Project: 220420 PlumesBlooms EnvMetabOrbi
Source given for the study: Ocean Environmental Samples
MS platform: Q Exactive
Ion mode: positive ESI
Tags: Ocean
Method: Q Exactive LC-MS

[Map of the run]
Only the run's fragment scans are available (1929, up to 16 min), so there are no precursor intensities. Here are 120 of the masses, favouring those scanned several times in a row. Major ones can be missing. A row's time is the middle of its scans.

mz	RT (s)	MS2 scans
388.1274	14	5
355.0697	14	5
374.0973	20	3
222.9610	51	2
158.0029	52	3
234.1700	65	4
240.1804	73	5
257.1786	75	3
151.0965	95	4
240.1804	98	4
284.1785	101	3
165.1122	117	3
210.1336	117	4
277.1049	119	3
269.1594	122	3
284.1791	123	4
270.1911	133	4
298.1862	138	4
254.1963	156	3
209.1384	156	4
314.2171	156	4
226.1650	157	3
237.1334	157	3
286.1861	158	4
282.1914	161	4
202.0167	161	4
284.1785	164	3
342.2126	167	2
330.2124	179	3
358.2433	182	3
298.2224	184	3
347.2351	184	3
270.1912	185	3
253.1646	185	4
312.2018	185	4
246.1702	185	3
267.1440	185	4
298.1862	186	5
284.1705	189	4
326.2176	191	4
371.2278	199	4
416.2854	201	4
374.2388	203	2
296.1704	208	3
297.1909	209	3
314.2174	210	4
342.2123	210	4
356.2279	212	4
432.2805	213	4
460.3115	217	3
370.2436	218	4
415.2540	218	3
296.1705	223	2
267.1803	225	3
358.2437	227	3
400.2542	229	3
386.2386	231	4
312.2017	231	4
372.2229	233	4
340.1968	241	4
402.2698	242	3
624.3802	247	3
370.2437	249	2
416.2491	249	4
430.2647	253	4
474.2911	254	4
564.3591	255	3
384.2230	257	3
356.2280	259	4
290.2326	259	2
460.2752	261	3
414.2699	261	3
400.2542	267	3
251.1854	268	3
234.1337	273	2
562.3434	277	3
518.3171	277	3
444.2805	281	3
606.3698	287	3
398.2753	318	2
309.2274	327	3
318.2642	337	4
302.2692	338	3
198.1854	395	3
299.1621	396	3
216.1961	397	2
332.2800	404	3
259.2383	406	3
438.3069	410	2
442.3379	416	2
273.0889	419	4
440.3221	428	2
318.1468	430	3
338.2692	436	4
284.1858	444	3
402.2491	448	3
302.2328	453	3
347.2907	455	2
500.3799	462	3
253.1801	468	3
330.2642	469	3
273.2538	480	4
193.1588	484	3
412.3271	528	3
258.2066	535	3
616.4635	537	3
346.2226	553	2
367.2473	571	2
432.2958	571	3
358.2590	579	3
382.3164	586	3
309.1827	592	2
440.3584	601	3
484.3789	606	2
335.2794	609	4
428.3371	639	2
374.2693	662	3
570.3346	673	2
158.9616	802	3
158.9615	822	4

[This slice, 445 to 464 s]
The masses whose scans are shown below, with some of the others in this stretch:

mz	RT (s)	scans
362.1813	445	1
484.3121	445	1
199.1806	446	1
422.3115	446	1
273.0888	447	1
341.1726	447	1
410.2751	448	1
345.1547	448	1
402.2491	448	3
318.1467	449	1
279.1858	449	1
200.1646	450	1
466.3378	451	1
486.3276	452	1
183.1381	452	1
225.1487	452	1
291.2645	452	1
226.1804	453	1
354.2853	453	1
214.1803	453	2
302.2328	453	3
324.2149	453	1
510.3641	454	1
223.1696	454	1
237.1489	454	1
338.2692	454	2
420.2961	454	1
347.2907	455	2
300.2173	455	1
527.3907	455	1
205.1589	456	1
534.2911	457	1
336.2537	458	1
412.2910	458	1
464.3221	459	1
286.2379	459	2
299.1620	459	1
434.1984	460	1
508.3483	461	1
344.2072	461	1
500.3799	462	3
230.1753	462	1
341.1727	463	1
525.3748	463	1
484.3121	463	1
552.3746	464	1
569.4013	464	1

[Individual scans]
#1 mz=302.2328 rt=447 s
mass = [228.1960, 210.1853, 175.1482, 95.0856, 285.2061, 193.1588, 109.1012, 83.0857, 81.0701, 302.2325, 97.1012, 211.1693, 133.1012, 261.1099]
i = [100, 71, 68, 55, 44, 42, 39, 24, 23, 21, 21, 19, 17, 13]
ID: The ion is C16H32NO4+.
Annotated peaks:
- 81.0701 C6H9+
- 83.0857 C6H11+
- 95.0856 C7H11+
- 97.1012 C7H13+
- 109.1012 C8H13+
- 175.1482 C13H19+
- 193.1588 C13H21O+
- 210.1853 C13H24NO+ loss of C3H8O3
- 211.1693 C13H23O2+ loss of C3H9NO2
- 228.1960 C13H26NO2+ loss of C3H6O2
- 285.2061 C16H29O4+ loss of NH3
- 302.2325 C16H32NO4+ (precursor)

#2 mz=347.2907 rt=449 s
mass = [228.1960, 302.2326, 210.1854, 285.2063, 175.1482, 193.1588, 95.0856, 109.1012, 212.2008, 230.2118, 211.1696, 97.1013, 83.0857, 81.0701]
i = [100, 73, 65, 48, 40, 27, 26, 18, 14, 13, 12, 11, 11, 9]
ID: Mass differences fit C2H7N to 302.2326. By mass alone: 109.1012 C8H13+, 97.1013 C7H13+, 95.0856 C7H11+, 83.0857 C6H11+, 81.0701 C6H9+. Candidate ion formulas, none certain: C18H39N2O4+ 0.24. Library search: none.

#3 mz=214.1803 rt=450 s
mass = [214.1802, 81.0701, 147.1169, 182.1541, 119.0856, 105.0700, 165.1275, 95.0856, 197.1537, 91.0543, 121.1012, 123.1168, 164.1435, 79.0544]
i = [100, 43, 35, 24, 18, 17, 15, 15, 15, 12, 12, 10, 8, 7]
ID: The ion is C12H24NO2+.
Annotated peaks:
- 79.0544 C6H7+
- 81.0701 C6H9+
- 91.0543 C7H7+
- 95.0856 C7H11+
- 105.0700 C8H9+
- 119.0856 C9H11+
- 121.1012 C9H13+
- 123.1168 C9H15+ loss of C3H9NO2
- 147.1169 C11H15+
- 164.1435 C11H18N+
- 165.1275 C11H17O+
- 182.1541 C11H20NO+ loss of CH4O
- 197.1537 C12H21O2+ loss of NH3
- 214.1802 C12H24NO2+ (precursor)

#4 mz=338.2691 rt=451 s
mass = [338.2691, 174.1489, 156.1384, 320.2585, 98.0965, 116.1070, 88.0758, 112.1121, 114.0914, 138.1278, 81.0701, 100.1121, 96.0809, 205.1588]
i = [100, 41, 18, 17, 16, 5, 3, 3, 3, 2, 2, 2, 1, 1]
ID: Ion C20H36NO3+, likely [M+H]+ of C20H35NO3; structure open.
Annotated peaks:
- 81.0701 C6H9+
- 88.0758 C4H10NO+
- 98.0965 C6H12N+
- 100.1121 C6H14N+
- 112.1121 C7H14N+
- 114.0914 C6H12NO+
- 116.1070 C6H14NO+
- 138.1278 C9H16N+
- 156.1384 C9H18NO+
- 174.1489 C9H20NO2+
- 320.2585 C20H34NO2+ loss of H2O
- 338.2691 C20H36NO3+ (precursor)

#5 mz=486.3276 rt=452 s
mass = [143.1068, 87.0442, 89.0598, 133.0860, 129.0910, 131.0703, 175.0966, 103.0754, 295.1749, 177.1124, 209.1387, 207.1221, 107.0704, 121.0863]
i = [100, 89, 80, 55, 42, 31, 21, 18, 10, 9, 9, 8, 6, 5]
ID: Ion formula probably C22H48NO10+.
Annotated peaks:
- 87.0442 C4H7O2+
- 89.0598 C4H9O2+
- 103.0754 C5H11O2+
- 107.0704 C4H11O3+
- 121.0863 C5H13O3+
- 129.0910 C7H13O2+
- 131.0703 C6H11O3+
- 143.1068 C8H15O2+
- 175.0966 C8H15O4+
- 177.1124 C8H17O4+
- 207.1221 C9H19O5+
- 209.1387 C9H21O5+
- 295.1749 C13H27O7+

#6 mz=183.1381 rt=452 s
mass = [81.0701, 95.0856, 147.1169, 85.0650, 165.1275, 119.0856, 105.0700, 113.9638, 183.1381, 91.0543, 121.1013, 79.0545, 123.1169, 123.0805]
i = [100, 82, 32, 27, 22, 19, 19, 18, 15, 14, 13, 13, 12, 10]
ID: The ion is C11H19O2+.
Annotated peaks:
- 79.0545 C6H7+
- 81.0701 C6H9+
- 85.0650 C5H9O+ loss of C6H10O
- 91.0543 C7H7+
- 95.0856 C7H11+ loss of C4H8O2
- 105.0700 C8H9+
- 119.0856 C9H11+
- 121.1013 C9H13+ loss of C2H6O2
- 123.0805 C8H11O+ loss of C3H8O
- 123.1169 C9H15+ loss of C2H4O2
- 147.1169 C11H15+ loss of 2 H2O
- 165.1275 C11H17O+ loss of H2O
- 183.1381 C11H19O2+ (precursor)

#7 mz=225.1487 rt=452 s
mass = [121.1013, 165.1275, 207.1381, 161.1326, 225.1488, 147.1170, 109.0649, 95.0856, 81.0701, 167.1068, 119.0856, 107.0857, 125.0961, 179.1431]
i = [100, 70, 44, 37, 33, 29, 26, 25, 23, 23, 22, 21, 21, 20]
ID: The ion is C13H21O3+.
Annotated peaks:
- 81.0701 C6H9+
- 95.0856 C7H11+
- 107.0857 C8H11+
- 109.0649 C7H9O+
- 119.0856 C9H11+
- 121.1013 C9H13+
- 125.0961 C8H13O+
- 147.1170 C11H15+ loss of C2H6O3
- 161.1326 C12H17+ loss of CH2O2 + H2O
- 165.1275 C11H17O+ loss of C2H4O2
- 167.1068 C10H15O2+ loss of C3H6O
- 179.1431 C12H19O+ loss of CH2O2
- 207.1381 C13H19O2+ loss of H2O
- 225.1488 C13H21O3+ (precursor)

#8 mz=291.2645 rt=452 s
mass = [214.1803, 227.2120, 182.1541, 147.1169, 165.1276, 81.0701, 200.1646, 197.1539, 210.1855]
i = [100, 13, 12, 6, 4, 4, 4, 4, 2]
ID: Candidate ion formulas, none certain: C15H35N2O3+ 0.22. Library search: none.

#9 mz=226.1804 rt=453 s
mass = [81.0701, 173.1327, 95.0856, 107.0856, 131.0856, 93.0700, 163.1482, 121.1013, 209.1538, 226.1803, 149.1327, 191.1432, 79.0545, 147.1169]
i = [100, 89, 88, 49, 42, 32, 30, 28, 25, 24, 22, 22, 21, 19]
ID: Level 3: related to the [M+H-H2O]+ ion of Brassylic acid, O=C(O)CCCCCCCCCCCC(=O)O, with +HN -O (-0.9840 Da). That gives C13H24NO2+. Probably O replaced by NH (such as acid to amide); the site is not known. The link is tentative.
Annotated peaks:
- 79.0545 C6H7+
- 81.0701 C6H9+
- 93.0700 C7H9+
- 95.0856 C7H11+
- 107.0856 C8H11+
- 121.1013 C9H13+
- 131.0856 C10H11+
- 147.1169 C11H15+
- 149.1327 C11H17+ loss of C2H7NO2
- 163.1482 C12H19+ loss of CH5NO2
- 173.1327 C13H17+ loss of 2 H2O + NH3
- 191.1432 C13H19O+ loss of H2O + NH3
- 209.1538 C13H21O2+ loss of NH3
- 226.1803 C13H24NO2+ (precursor)

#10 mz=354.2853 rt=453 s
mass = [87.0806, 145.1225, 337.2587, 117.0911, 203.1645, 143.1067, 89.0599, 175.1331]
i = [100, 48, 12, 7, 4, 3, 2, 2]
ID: Ion C17H40NO6+, likely [M+NH4]+ of C17H36O6; structure open. Likely class: Organooxygen compounds.
Annotated peaks:
- 87.0806 C5H11O+
- 117.0911 C6H13O2+
- 145.1225 C8H17O2+
- 337.2587 C17H37O6+ loss of NH3
Ranked candidates for C17H36O6 [M+NH4]+:
- CCOCC(C)OCC(C)OCC(C)OCC(C)OCC(C)O 49%
- CCOC(C)COC(C)COC(C)COC(C)COC(C)CO 7%
- other 44%

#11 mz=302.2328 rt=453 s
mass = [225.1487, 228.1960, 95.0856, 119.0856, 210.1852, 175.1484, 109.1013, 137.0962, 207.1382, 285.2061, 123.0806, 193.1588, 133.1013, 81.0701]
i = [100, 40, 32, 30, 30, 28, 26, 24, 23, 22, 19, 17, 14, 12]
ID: The ion is C16H32NO4+.
Annotated peaks:
- 81.0701 C6H9+
- 95.0856 C7H11+
- 109.1013 C8H13+
- 119.0856 C9H11+
- 123.0806 C8H11O+
- 137.0962 C9H13O+
- 175.1484 C13H19+
- 193.1588 C13H21O+
- 207.1382 C13H19O2+
- 210.1852 C13H24NO+ loss of C3H8O3
- 225.1487 C13H21O3+
- 228.1960 C13H26NO2+ loss of C3H6O2
- 285.2061 C16H29O4+ loss of NH3

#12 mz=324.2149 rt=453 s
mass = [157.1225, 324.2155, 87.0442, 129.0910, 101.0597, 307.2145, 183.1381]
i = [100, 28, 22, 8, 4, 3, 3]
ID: The ion is C16H31NNaO4+. This ion alone may not settle the call.
Annotated peaks:
- 87.0442 C4H7O2+
- 101.0597 C5H9O2+
- 129.0910 C7H13O2+
- 157.1225 C9H17O2+
- 324.2155 C16H31NNaO4+ (precursor)

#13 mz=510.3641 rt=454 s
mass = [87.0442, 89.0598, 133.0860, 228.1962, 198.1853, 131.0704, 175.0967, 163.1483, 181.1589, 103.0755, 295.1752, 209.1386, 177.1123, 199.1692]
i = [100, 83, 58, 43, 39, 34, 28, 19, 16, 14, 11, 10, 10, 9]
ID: Ion formula probably C25H52NO9+.
Annotated peaks:
- 87.0442 C4H7O2+
- 89.0598 C4H9O2+
- 103.0755 C5H11O2+
- 131.0704 C6H11O3+
- 163.1483 C12H19+
- 175.0967 C8H15O4+
- 177.1123 C8H17O4+
- 181.1589 C12H21O+
- 198.1853 C12H24NO+
- 199.1692 C12H23O2+
- 209.1386 C9H21O5+
- 228.1962 C13H26NO2+
- 295.1752 C13H27O7+

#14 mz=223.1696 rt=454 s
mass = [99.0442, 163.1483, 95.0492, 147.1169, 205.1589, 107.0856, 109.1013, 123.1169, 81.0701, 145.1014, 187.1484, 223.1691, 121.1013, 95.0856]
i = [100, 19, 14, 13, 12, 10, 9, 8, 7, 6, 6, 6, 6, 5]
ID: The ion is C14H23O2+.
Annotated peaks:
- 81.0701 C6H9+
- 95.0492 C6H7O+
- 95.0856 C7H11+
- 99.0442 C5H7O2+
- 107.0856 C8H11+
- 109.1013 C8H13+
- 121.1013 C9H13+
- 123.1169 C9H15+
- 145.1014 C11H13+
- 147.1169 C11H15+ loss of C3H8O2
- 163.1483 C12H19+ loss of C2H4O2
- 187.1484 C14H19+ loss of 2 H2O
- 205.1589 C14H21O+ loss of H2O
- 223.1691 C14H23O2+ (precursor)

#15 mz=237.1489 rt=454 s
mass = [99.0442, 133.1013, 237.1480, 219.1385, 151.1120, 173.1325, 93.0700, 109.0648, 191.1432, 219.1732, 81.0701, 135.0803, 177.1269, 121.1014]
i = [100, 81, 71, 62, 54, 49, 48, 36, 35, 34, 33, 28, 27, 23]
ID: The ion is C14H21O3+.
Annotated peaks:
- 81.0701 C6H9+
- 93.0700 C7H9+
- 99.0442 C5H7O2+
- 109.0648 C7H9O+
- 121.1014 C9H13+
- 135.0803 C9H11O+
- 151.1120 C10H15O+ loss of C4H6O2
- 173.1325 C13H17+ loss of CH2O2 + H2O
- 177.1269 C12H17O+ loss of C2H4O2
- 191.1432 C13H19O+ loss of CH2O2
- 219.1385 C14H19O2+ loss of H2O
- 237.1480 C14H21O3+ (precursor)

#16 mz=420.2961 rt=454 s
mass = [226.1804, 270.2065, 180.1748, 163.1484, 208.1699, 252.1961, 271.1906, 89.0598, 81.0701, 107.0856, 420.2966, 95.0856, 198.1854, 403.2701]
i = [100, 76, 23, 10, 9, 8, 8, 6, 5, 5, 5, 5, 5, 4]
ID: Ion C21H42NO7+, likely [M+H]+ of C21H41NO7; structure open. Likely class: Fatty Acyls.
Annotated peaks:
- 81.0701 C6H9+
- 89.0598 C4H9O2+
- 95.0856 C7H11+
- 107.0856 C8H11+
- 163.1484 C12H19+
- 180.1748 C12H22N+
- 198.1854 C12H24NO+
- 208.1699 C13H22NO+
- 226.1804 C13H24NO2+
- 270.2065 C15H28NO3+
- 271.1906 C15H27O4+
- 403.2701 C21H39O7+ loss of NH3
- 420.2966 C21H42NO7+ (precursor)
Ranked candidates for C21H41NO7 [M+H]+:
- NC(=O)CCCCCCCCCCCC(=O)OCCOCCOCCOCCO (in silico) 10%
- other 90%

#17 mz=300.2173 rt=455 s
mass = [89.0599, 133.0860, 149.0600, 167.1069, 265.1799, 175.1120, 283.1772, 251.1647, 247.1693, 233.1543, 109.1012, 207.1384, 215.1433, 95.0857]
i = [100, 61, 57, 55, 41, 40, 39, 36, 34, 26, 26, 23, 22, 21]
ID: Ion formula probably C16H30NO4+.
Annotated peaks:
- 95.0857 C7H11+
- 109.1012 C8H13+
- 149.0600 C9H9O2+
- 167.1069 C10H15O2+
- 207.1384 C13H19O2+
- 215.1433 C15H19O+
- 233.1543 C15H21O2+
- 247.1693 C16H23O2+ loss of 2 H2O + NH3
- 251.1647 C15H23O3+
- 265.1799 C16H25O3+ loss of H2O + NH3

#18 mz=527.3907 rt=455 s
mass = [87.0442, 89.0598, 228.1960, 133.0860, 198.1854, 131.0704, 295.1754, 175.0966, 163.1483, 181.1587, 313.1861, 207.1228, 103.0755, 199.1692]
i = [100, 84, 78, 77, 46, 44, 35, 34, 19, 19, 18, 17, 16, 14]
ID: Ion formula probably C25H55N2O9+. This ion alone may not settle the call.
Annotated peaks:
- 87.0442 C4H7O2+
- 89.0598 C4H9O2+
- 103.0755 C5H11O2+
- 131.0704 C6H11O3+
- 163.1483 C12H19+
- 175.0966 C8H15O4+
- 181.1587 C12H21O+
- 198.1854 C12H24NO+
- 199.1692 C12H23O2+
- 207.1228 C9H19O5+
- 228.1960 C13H26NO2+
- 295.1754 C13H27O7+
- 313.1861 C13H29O8+

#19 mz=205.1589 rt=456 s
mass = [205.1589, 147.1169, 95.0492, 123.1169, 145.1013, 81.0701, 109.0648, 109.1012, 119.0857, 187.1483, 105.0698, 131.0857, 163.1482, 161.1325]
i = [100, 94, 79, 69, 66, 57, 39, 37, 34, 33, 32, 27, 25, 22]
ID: The ion is C14H21O+.
Annotated peaks:
- 81.0701 C6H9+
- 95.0492 C6H7O+
- 105.0698 C8H9+
- 109.0648 C7H9O+ loss of C7H12
- 109.1012 C8H13+ loss of C6H8O
- 119.0857 C9H11+ loss of C5H10O
- 123.1169 C9H15+ loss of C5H6O
- 131.0857 C10H11+ loss of C4H10O
- 145.1013 C11H13+ loss of C3H8O
- 147.1169 C11H15+ loss of C3H6O
- 161.1325 C12H17+ loss of C2H4O
- 163.1482 C12H19+ loss of C2H2O
- 187.1483 C14H19+ loss of H2O
- 205.1589 C14H21O+ (precursor)

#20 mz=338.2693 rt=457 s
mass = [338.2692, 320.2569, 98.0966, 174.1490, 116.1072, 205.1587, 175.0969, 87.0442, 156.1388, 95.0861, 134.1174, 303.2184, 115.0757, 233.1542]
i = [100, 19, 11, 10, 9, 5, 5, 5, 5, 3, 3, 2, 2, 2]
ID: Ion C20H36NO3+, likely [M+H]+ of C20H35NO3; structure open.
Annotated peaks:
- 87.0442 C4H7O2+
- 95.0861 C7H11+
- 98.0966 C6H12N+
- 115.0757 C6H11O2+
- 116.1072 C6H14NO+
- 134.1174 C6H16NO2+
- 156.1388 C9H18NO+
- 174.1490 C9H20NO2+
- 205.1587 C14H21O+
- 338.2692 C20H36NO3+ (precursor)

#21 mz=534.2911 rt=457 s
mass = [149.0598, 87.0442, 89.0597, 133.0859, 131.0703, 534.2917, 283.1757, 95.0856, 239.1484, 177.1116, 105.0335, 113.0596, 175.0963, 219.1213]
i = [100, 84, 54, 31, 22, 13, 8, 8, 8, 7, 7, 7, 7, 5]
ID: Ion formula probably C25H44NO11+.
Annotated peaks:
- 87.0442 C4H7O2+
- 89.0597 C4H9O2+
- 95.0856 C7H11+
- 105.0335 C7H5O+
- 113.0596 C6H9O2+
- 131.0703 C6H11O3+
- 149.0598 C9H9O2+
- 175.0963 C8H15O4+
- 177.1116 C8H17O4+
- 239.1484 C10H23O6+
- 283.1757 C12H27O7+
- 534.2917 C25H44NO11+ (precursor)

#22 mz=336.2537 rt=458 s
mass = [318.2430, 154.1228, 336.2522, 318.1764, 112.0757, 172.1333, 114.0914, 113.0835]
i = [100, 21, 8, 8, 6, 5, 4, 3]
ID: Ion C20H34NO3+, likely [M+H]+ of C20H33NO3; structure open.
Annotated peaks:
- 112.0757 C6H10NO+
- 154.1228 C9H16NO+
- 172.1333 C9H18NO2+
- 318.2430 C20H32NO2+ loss of H2O
- 336.2522 C20H34NO3+ (precursor)

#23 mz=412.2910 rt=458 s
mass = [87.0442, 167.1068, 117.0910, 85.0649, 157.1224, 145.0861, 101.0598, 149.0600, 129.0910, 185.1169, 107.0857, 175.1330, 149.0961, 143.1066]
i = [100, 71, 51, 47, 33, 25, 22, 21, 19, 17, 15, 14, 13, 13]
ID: Candidate ion formulas, none certain: C19H42NO8+ 0.74. The first would be C19H38O8 as [M+NH4]+. Assuming C19H42NO8+: fragments: 185.1169 C10H17O3+, 175.1330 C9H19O3+, 167.1068 C10H15O2+, 157.1224 C9H17O2+, 149.0961 C10H13O+, 149.0600 C9H9O2+, 145.0861 C7H13O3+, 143.1066 C8H15O2+, 129.0910 C7H13O2+, 117.0910 C6H13O2+, 107.0857 C8H11+, 101.0598 C5H9O2+, 87.0442 C4H7O2+, 85.0649 C5H9O+. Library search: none.

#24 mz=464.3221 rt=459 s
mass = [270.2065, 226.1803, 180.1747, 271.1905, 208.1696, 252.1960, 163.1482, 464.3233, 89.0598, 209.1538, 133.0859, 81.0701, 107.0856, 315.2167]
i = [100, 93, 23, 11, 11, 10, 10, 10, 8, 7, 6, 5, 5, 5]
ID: Formula only (level 4): ion C23H46NO8+; adduct uncertain.
Annotated peaks:
- 81.0701 C6H9+
- 89.0598 C4H9O2+
- 107.0856 C8H11+
- 163.1482 C12H19+
- 180.1747 C12H22N+
- 208.1696 C13H22NO+
- 209.1538 C13H21O2+
- 226.1803 C13H24NO2+
- 252.1960 C15H26NO2+
- 270.2065 C15H28NO3+
- 271.1905 C15H27O4+
- 315.2167 C17H31O5+
- 464.3233 C23H46NO8+ (precursor)

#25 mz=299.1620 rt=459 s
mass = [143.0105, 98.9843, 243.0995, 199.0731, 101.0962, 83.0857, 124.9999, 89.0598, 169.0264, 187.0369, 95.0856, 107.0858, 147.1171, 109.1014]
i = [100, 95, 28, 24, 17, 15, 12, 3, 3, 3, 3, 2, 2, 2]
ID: [M+H]+ of C12H27O6P; a weak lead is Bis(2-butoxyethyl) hydrogen phosphate, CCCCOCCOP(=O)(O)OCCOCCCC or something close to it. Likely class: Organic phosphoric acids and derivatives.
Annotated peaks:
- 83.0857 C6H11+
- 98.9843 H4O4P+
- 101.0962 C6H13O+
- 124.9999 C2H6O4P+
- 143.0105 C2H8O5P+
- 199.0731 C6H16O5P+
- 243.0995 C8H20O6P+ loss of C4H8
Ranked candidates for C12H27O6P [M+H]+:
- Bis(2-butoxyethyl) hydrogen phosphate, CCCCOCCOP(=O)(O)OCCOCCCC 14%
- other 86%

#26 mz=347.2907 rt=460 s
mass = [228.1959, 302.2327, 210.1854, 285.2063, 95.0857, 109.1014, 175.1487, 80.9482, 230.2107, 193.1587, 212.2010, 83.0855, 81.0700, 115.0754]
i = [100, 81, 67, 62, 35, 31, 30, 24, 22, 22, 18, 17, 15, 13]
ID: Ion formula probably C18H39N2O4+. This ion alone may not settle the call.
Annotated peaks:
- 81.0700 C6H9+
- 83.0855 C6H11+
- 95.0857 C7H11+
- 109.1014 C8H13+
- 115.0754 C6H11O2+
- 175.1487 C13H19+
- 212.2010 C13H26NO+
- 228.1959 C13H26NO2+
- 230.2107 C13H28NO2+
- 302.2327 C16H32NO4+ loss of C2H7N

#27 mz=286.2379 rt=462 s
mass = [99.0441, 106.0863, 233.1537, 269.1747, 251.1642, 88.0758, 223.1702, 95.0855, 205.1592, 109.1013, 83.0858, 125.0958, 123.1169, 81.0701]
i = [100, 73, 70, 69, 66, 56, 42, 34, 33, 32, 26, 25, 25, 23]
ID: The ion is C16H32NO3+.
Annotated peaks:
- 81.0701 C6H9+
- 83.0858 C6H11+
- 95.0855 C7H11+
- 99.0441 C5H7O2+
- 109.1013 C8H13+
- 123.1169 C9H15+
- 125.0958 C8H13O+
- 205.1592 C14H21O+
- 223.1702 C14H23O2+

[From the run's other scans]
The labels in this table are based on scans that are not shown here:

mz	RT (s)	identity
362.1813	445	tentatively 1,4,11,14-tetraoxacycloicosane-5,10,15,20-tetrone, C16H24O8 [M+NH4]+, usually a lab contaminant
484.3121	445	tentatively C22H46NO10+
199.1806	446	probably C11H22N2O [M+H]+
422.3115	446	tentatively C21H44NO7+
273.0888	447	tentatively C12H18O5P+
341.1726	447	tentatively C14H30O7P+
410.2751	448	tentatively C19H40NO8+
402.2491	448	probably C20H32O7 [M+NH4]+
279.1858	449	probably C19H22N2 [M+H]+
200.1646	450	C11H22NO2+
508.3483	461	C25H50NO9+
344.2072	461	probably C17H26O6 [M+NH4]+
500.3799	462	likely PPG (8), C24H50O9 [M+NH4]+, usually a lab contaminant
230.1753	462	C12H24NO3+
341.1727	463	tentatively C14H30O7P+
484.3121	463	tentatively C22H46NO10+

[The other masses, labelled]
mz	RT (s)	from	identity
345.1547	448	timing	probably [M+H]+ of the molecule that gives 362.1813 (C16H24O8), usually a lab contaminant
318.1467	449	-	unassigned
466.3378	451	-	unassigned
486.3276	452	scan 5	tentatively C22H48NO10+
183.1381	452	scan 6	C11H19O2+
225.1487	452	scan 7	C13H21O3+
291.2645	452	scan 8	unassigned
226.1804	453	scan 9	C13H24NO2+
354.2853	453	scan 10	probably C17H36O6 [M+NH4]+
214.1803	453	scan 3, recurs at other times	C12H24NO2+ (perhaps background, or a peak's tail)
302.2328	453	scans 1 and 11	C16H32NO4+, in a PEG-type series, so probably a contaminant
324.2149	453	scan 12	probably C16H31NNaO4+
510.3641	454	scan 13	tentatively C25H52NO9+
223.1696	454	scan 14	C14H23O2+
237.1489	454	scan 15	C14H21O3+
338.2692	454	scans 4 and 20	probably C20H35NO3 [M+H]+
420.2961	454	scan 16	probably C21H41NO7 [M+H]+
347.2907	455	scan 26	tentatively C18H39N2O4+
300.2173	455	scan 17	tentatively C16H30NO4+
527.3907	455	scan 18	tentatively C25H55N2O9+
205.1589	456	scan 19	C14H21O+
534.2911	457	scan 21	tentatively C25H44NO11+
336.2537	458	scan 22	probably C20H33NO3 [M+H]+
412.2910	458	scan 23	unassigned
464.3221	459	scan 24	C23H46NO8+
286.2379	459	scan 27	C16H32NO3+
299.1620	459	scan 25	tentatively Bis(2-butoxyethyl) hydrogen phosphate or an isomer, C12H27O6P [M+H]+, usually a lab contaminant
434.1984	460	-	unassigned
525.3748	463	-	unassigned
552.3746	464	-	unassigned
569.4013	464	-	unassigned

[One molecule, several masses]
- At 445 s, 2 masses probably come from one molecule, tentatively 1,4,11,14-tetraoxacycloicosane-5,10,15,20-tetrone (C16H24O8), usually a lab contaminant: 362.1813 [M+NH4]+ and 345.1547 [M+H]+.